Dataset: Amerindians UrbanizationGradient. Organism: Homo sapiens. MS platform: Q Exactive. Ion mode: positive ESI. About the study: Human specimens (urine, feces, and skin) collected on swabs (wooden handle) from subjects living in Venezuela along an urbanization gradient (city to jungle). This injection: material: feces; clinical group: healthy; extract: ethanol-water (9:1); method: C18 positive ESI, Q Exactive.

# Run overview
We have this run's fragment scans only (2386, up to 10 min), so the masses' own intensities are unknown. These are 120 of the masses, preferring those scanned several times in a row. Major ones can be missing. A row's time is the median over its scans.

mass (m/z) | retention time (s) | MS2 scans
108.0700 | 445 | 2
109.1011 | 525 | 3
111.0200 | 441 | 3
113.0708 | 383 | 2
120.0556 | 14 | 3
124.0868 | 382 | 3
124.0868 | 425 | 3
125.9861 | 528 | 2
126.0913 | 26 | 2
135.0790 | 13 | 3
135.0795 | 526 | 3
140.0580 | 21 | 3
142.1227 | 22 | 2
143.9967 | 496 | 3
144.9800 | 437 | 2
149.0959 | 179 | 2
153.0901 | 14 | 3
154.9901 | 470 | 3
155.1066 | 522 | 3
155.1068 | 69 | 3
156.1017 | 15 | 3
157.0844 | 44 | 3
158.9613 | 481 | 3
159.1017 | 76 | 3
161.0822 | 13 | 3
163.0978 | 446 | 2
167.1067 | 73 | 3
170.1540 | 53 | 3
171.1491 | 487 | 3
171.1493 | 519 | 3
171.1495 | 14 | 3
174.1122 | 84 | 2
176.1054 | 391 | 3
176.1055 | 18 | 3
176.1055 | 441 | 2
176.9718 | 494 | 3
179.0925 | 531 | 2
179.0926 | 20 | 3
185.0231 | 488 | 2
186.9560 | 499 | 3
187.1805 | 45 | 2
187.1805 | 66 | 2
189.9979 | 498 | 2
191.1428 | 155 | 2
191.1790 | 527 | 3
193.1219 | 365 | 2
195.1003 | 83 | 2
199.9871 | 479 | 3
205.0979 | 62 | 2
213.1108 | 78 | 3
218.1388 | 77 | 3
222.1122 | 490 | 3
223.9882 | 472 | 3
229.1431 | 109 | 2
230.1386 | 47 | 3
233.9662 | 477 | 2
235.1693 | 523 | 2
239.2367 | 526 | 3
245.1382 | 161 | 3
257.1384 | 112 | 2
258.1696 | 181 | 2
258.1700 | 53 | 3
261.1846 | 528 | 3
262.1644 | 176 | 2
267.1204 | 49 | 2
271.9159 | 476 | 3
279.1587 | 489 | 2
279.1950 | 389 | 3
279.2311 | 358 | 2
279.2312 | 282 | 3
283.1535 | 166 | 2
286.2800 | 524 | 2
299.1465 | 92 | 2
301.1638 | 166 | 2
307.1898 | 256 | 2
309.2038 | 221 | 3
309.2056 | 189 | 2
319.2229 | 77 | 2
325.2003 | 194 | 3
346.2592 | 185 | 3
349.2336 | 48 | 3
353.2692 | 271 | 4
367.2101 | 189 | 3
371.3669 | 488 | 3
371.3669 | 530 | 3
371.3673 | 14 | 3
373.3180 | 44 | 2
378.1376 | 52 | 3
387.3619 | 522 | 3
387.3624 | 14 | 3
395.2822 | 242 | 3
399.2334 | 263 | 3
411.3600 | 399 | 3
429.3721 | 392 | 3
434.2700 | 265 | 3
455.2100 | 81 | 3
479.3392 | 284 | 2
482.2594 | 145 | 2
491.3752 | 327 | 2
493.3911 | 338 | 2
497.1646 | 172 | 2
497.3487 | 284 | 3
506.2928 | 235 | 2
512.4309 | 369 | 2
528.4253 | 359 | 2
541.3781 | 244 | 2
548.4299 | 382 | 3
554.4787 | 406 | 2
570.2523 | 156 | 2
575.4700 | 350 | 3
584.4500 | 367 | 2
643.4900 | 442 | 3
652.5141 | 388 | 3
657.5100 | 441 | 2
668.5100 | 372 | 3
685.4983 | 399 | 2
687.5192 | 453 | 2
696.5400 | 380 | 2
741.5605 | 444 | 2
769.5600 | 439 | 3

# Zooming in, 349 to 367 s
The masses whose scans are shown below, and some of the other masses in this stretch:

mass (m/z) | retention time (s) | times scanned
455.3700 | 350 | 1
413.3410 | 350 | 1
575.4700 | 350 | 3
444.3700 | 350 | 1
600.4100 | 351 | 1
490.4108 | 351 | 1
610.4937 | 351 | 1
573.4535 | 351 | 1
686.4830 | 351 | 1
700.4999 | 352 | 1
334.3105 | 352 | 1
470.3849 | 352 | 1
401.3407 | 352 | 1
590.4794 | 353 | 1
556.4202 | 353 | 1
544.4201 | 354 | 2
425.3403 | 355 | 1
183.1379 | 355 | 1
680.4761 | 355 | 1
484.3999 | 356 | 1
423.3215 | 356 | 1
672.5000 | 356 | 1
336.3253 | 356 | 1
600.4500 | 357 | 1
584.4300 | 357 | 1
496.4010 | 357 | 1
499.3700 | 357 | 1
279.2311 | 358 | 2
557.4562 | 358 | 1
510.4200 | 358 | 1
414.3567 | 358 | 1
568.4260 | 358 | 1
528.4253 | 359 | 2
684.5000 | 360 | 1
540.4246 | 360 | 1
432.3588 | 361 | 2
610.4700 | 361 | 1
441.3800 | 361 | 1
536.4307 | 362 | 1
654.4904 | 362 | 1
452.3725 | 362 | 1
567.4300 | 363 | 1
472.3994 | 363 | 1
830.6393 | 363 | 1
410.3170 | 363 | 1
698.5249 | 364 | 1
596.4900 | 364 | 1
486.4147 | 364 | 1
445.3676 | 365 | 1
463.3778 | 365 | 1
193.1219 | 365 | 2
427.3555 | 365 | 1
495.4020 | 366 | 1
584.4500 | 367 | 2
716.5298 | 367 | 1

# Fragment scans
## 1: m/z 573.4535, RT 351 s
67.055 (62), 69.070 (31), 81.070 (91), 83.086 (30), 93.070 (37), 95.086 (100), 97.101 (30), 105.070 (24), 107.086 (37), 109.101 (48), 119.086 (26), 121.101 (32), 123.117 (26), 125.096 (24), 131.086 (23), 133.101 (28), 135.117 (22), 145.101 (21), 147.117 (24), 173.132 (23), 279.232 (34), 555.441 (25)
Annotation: Fragments: 95.086 C7H11+, 81.070 C6H9+, 67.055 C5H7+. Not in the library, but it fragments like 4,5,9,9,13,20,20-heptamethyl-24-oxahexacyclo[17.3.2.0<1,18>.0<4,17>.0<5,14>.0< 8,13>]tetracos-10-yl acetate (CC(=O)OC1CCC2(C)C(CCC3(C)C2CCC2C4C5OCC4(CCC5(C)C)CCC23C)C1(C)C) offset by +88.0524 = +C4H8O2. Ion C36H61O5+, neutral C36H60O5. Treat the relationship as a lead only.

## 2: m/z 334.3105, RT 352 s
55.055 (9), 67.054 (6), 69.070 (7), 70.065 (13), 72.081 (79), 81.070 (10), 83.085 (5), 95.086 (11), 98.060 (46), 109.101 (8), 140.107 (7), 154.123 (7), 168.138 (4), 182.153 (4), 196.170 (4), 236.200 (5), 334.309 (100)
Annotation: Assigned ions: 98.060 C5H8NO+, 72.081 C4H10N+. The ion is C22H40NO+. Confidence 1.00. Class: Pyrrolidines.

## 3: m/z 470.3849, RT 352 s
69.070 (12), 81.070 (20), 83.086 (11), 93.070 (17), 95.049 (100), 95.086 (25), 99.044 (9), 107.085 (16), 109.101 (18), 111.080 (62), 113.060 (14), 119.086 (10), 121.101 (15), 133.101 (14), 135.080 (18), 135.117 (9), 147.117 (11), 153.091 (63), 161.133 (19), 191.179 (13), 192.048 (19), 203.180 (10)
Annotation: Ion formula probably C27H52NO5+. Another ion of the same compound would help confirm this. Confidence 0.84.

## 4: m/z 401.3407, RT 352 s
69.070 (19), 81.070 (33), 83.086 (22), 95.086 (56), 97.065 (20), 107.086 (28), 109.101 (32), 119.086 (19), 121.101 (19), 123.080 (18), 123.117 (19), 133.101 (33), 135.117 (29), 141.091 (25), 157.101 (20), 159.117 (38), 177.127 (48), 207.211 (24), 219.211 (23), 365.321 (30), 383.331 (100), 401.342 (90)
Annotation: Fragments: 383.331 C27H43O+, 177.127 C12H17O+, 159.117 C12H15+, 95.086 C7H11+. The ion is C27H45O2+. Confidence 1.00.

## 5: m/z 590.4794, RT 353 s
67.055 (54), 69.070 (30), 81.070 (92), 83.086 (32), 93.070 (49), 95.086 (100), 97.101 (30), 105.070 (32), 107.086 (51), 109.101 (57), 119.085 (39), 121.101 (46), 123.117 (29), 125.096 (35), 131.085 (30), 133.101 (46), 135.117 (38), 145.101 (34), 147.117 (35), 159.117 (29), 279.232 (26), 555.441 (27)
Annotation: Precursor loses H2O + NH3 to 555.441. Fragments: 95.086 C7H11+, 81.070 C6H9+. Ion formula probably C36H64NO5+. Confidence 0.54.

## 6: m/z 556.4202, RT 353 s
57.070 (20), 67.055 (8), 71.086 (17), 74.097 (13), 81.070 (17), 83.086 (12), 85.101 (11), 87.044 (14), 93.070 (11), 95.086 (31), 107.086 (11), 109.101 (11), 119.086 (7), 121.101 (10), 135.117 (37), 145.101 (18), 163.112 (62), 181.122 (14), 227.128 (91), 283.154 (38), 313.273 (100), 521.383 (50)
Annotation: Fragments: 521.383 C31H53O6+, 313.273 C19H37O3+, 283.154 C15H23O5+, 227.128 C12H19O4+, 163.112 C11H15O+, 95.086 C7H11+. Likely formula C31H54O7 ([M+NH4]+, ion C31H58NO7+). Confidence 0.99. Class: Glycerolipids.

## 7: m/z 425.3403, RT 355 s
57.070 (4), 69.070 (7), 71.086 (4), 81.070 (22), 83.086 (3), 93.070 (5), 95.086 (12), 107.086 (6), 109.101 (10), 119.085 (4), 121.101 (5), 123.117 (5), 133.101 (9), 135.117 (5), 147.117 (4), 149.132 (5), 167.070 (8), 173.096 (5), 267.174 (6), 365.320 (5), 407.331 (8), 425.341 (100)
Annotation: The ion is C29H45O2+. Confidence 1.00.

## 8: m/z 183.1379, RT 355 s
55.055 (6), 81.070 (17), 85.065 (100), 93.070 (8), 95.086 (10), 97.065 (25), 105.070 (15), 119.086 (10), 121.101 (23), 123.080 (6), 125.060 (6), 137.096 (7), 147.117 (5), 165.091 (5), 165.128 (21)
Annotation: Fragments: 165.128 C11H17O+, 119.086 C9H11+, 105.070 C8H9+, 97.065 C6H9O+, 85.065 C5H9O+, 81.070 C6H9+. The ion is C11H19O2+. Confidence 0.99.

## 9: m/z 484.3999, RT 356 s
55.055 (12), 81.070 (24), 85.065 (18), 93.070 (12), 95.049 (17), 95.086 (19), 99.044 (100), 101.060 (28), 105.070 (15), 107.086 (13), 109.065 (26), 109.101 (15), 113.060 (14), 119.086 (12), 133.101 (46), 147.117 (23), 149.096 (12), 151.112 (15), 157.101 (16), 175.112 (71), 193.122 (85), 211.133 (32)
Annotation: Fragment formulas: 211.133 C12H19O3+, 193.122 C12H17O2+, 175.112 C12H15O+, 99.044 C5H7O2+. Likely formula C28H50O5 ([M+NH4]+, ion C28H54NO5+). Confidence 0.92.

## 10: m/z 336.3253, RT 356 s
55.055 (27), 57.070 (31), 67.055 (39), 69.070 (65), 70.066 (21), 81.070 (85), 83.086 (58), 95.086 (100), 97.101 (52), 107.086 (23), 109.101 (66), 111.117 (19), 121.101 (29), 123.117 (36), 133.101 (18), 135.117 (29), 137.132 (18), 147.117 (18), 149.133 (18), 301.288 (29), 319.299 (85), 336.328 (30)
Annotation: Likely formula C22H41NO ([M+H]+, ion C22H42NO+). Confidence 0.93.

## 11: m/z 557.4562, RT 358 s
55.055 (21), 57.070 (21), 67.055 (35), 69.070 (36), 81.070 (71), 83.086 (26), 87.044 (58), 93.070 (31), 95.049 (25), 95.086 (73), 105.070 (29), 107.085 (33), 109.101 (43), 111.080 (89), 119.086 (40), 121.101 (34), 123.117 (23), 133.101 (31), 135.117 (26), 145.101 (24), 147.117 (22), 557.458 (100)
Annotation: Ion formula probably C36H61O4+. A better scan would help confirm this. Confidence 0.69.

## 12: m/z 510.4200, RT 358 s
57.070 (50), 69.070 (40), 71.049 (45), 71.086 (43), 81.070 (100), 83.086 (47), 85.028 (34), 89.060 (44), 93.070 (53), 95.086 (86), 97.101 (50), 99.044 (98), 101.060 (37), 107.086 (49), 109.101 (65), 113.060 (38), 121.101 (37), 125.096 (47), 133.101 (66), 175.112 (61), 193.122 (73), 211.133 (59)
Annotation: By mass alone: 109.101 C8H13+, 97.101 C7H13+, 95.086 C7H11+, 93.070 C7H9+, 81.070 C6H9+. No confident formula. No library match.

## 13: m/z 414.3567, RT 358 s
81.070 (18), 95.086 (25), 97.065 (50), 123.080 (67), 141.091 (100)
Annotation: Fragment formulas: 141.091 C8H13O2+, 97.065 C6H9O+. Likely formula C24H44O4 ([M+NH4]+, ion C24H48NO4+). Confidence 0.98.

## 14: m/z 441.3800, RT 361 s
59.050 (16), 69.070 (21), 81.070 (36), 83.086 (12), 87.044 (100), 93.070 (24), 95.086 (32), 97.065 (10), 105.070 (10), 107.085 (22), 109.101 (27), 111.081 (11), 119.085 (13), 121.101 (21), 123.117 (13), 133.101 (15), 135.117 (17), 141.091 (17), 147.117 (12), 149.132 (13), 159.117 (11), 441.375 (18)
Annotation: By mass alone: 109.101 C8H13+, 95.086 C7H11+, 93.070 C7H9+, 87.044 C4H7O2+, 81.070 C6H9+. Candidate ion formulas, none certain: C24H49N4O3+ 0.27. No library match.

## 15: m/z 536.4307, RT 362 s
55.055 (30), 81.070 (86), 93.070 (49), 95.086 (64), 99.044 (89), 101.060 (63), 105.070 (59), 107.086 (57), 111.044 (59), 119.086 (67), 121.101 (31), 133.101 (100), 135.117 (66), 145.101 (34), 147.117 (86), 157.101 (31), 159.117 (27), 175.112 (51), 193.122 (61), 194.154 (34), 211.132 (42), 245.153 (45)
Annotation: Fragments: 119.086 C9H11+, 99.044 C5H7O2+, 81.070 C6H9+. The ion is C32H58NO5+. Confidence 0.96.

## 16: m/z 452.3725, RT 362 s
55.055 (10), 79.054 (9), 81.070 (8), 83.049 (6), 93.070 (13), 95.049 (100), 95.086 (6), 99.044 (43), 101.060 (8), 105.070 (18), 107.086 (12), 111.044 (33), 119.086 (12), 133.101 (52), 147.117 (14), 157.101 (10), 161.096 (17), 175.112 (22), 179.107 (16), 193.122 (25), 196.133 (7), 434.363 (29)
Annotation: Peaks explained: 111.044 C6H7O2+, 99.044 C5H7O2+, 95.049 C6H7O+. Ion formula probably C27H50NO4+. Confidence 0.85.

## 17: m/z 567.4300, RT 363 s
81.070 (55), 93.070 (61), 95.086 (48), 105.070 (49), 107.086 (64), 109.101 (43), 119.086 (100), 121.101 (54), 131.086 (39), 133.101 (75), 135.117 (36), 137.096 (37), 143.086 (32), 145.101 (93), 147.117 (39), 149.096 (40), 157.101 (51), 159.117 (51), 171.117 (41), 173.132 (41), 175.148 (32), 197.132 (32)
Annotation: By mass alone: 157.101 C12H13+, 119.086 C9H11+, 107.086 C8H11+, 93.070 C7H9+, 81.070 C6H9+. Candidate ion formulas, none certain: C39H55N2O+ 0.11. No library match.

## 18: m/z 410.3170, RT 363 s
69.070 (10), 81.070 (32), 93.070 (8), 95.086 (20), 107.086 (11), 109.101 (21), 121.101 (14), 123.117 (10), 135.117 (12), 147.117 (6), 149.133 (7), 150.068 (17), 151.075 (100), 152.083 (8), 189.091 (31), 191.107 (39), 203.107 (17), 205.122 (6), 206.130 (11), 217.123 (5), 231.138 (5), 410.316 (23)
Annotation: Fragments: 191.107 C12H15O2+, 189.091 C12H13O2+, 151.075 C9H11O2+, 109.101 C8H13+, 95.086 C7H11+, 81.070 C6H9+. Level 4: C28H42O2+.

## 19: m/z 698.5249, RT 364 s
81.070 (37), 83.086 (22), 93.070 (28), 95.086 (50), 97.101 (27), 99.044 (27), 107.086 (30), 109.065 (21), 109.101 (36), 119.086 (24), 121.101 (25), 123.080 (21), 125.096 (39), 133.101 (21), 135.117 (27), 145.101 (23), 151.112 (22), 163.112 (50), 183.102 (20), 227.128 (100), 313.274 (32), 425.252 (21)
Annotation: Peaks explained: 227.128 C12H19O4+, 163.112 C11H15O+. Likely formula C39H68O9 ([M+NH4]+, ion C39H72NO9+). Confidence 0.99.

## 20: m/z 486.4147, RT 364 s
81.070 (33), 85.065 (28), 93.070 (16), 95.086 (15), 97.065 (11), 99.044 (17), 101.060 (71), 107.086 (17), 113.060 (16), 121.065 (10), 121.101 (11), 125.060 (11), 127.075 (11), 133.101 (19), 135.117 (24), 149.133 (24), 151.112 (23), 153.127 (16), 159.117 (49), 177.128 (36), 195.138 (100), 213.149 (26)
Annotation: Assigned ions: 195.138 C12H19O2+, 177.128 C12H17O+, 159.117 C12H15+, 101.060 C5H9O2+. Likely formula C28H52O5 ([M+NH4]+, ion C28H56NO5+). Confidence 0.93.

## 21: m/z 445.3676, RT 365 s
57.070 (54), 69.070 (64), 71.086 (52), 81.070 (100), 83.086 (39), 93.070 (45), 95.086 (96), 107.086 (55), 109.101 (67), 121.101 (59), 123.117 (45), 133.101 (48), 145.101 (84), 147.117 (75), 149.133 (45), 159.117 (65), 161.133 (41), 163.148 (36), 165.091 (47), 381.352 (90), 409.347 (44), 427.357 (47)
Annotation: Fragment formulas: 109.101 C8H13+, 95.086 C7H11+, 81.070 C6H9+. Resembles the [M+H-H2O]+ spectrum of cholestan-6-oxo-3,5-diol (LMST01010126) (CC(C)CCCC(C)C1CCC2C3CC(=O)C4(O)CC(O)CCC4(C)C3CCC12C, m/z 401.3414); the precursor differs by +C2H4O. Ion formula C29H49O3+. The scaffold is a hypothesis.

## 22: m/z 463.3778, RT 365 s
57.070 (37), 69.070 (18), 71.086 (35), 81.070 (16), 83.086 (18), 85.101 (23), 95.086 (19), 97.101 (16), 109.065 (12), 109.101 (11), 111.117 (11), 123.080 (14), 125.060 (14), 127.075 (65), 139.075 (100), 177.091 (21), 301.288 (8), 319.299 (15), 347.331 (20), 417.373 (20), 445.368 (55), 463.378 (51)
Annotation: Fragment formulas: 445.368 C29H49O3+, 139.075 C8H11O2+, 127.075 C7H11O2+. The ion is C29H51O4+. Confidence 0.98.

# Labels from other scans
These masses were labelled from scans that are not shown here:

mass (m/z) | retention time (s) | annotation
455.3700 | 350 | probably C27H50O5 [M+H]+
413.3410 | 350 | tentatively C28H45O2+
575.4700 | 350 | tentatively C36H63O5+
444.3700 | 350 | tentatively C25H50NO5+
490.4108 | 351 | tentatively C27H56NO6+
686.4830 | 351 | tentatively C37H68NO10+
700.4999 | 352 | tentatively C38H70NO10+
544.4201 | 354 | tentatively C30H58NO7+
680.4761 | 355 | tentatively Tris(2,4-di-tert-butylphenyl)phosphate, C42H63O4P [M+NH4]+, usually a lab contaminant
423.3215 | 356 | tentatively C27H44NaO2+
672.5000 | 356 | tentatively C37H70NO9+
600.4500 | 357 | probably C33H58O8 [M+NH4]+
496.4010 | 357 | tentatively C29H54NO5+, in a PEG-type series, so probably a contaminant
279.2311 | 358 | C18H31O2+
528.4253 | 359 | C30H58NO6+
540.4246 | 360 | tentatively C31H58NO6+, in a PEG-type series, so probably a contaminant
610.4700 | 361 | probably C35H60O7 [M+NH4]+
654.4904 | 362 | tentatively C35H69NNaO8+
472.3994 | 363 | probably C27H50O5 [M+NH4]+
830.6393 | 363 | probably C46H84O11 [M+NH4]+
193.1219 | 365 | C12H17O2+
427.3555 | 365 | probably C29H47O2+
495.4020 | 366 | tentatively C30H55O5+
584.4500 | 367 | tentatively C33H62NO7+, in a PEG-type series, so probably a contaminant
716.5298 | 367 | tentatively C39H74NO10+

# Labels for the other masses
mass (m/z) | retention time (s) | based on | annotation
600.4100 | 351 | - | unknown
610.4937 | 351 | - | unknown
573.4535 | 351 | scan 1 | C36H61O5+
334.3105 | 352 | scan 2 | C22H40NO+
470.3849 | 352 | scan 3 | tentatively C27H52NO5+
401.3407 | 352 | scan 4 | C27H45O2+
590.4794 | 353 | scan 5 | tentatively C36H64NO5+
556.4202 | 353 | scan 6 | probably C31H54O7 [M+NH4]+
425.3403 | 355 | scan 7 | C29H45O2+
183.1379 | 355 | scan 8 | C11H19O2+
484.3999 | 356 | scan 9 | probably C28H50O5 [M+NH4]+
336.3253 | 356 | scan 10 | probably C22H41NO [M+H]+
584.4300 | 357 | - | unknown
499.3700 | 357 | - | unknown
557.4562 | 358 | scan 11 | tentatively C36H61O4+
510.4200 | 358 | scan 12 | unknown
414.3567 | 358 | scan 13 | probably C24H44O4 [M+NH4]+
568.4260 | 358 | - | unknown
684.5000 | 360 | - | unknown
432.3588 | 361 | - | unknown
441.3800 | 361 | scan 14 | unknown
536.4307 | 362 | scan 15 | C32H58NO5+
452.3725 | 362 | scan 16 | tentatively C27H50NO4+, in a PEG-type series, so probably a contaminant
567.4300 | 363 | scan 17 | unknown
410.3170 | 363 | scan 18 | C28H42O2+
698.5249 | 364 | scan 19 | probably C39H68O9 [M+NH4]+
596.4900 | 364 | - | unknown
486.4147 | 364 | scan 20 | probably C28H52O5 [M+NH4]+
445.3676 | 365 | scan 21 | C29H49O3+
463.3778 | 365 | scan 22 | C29H51O4+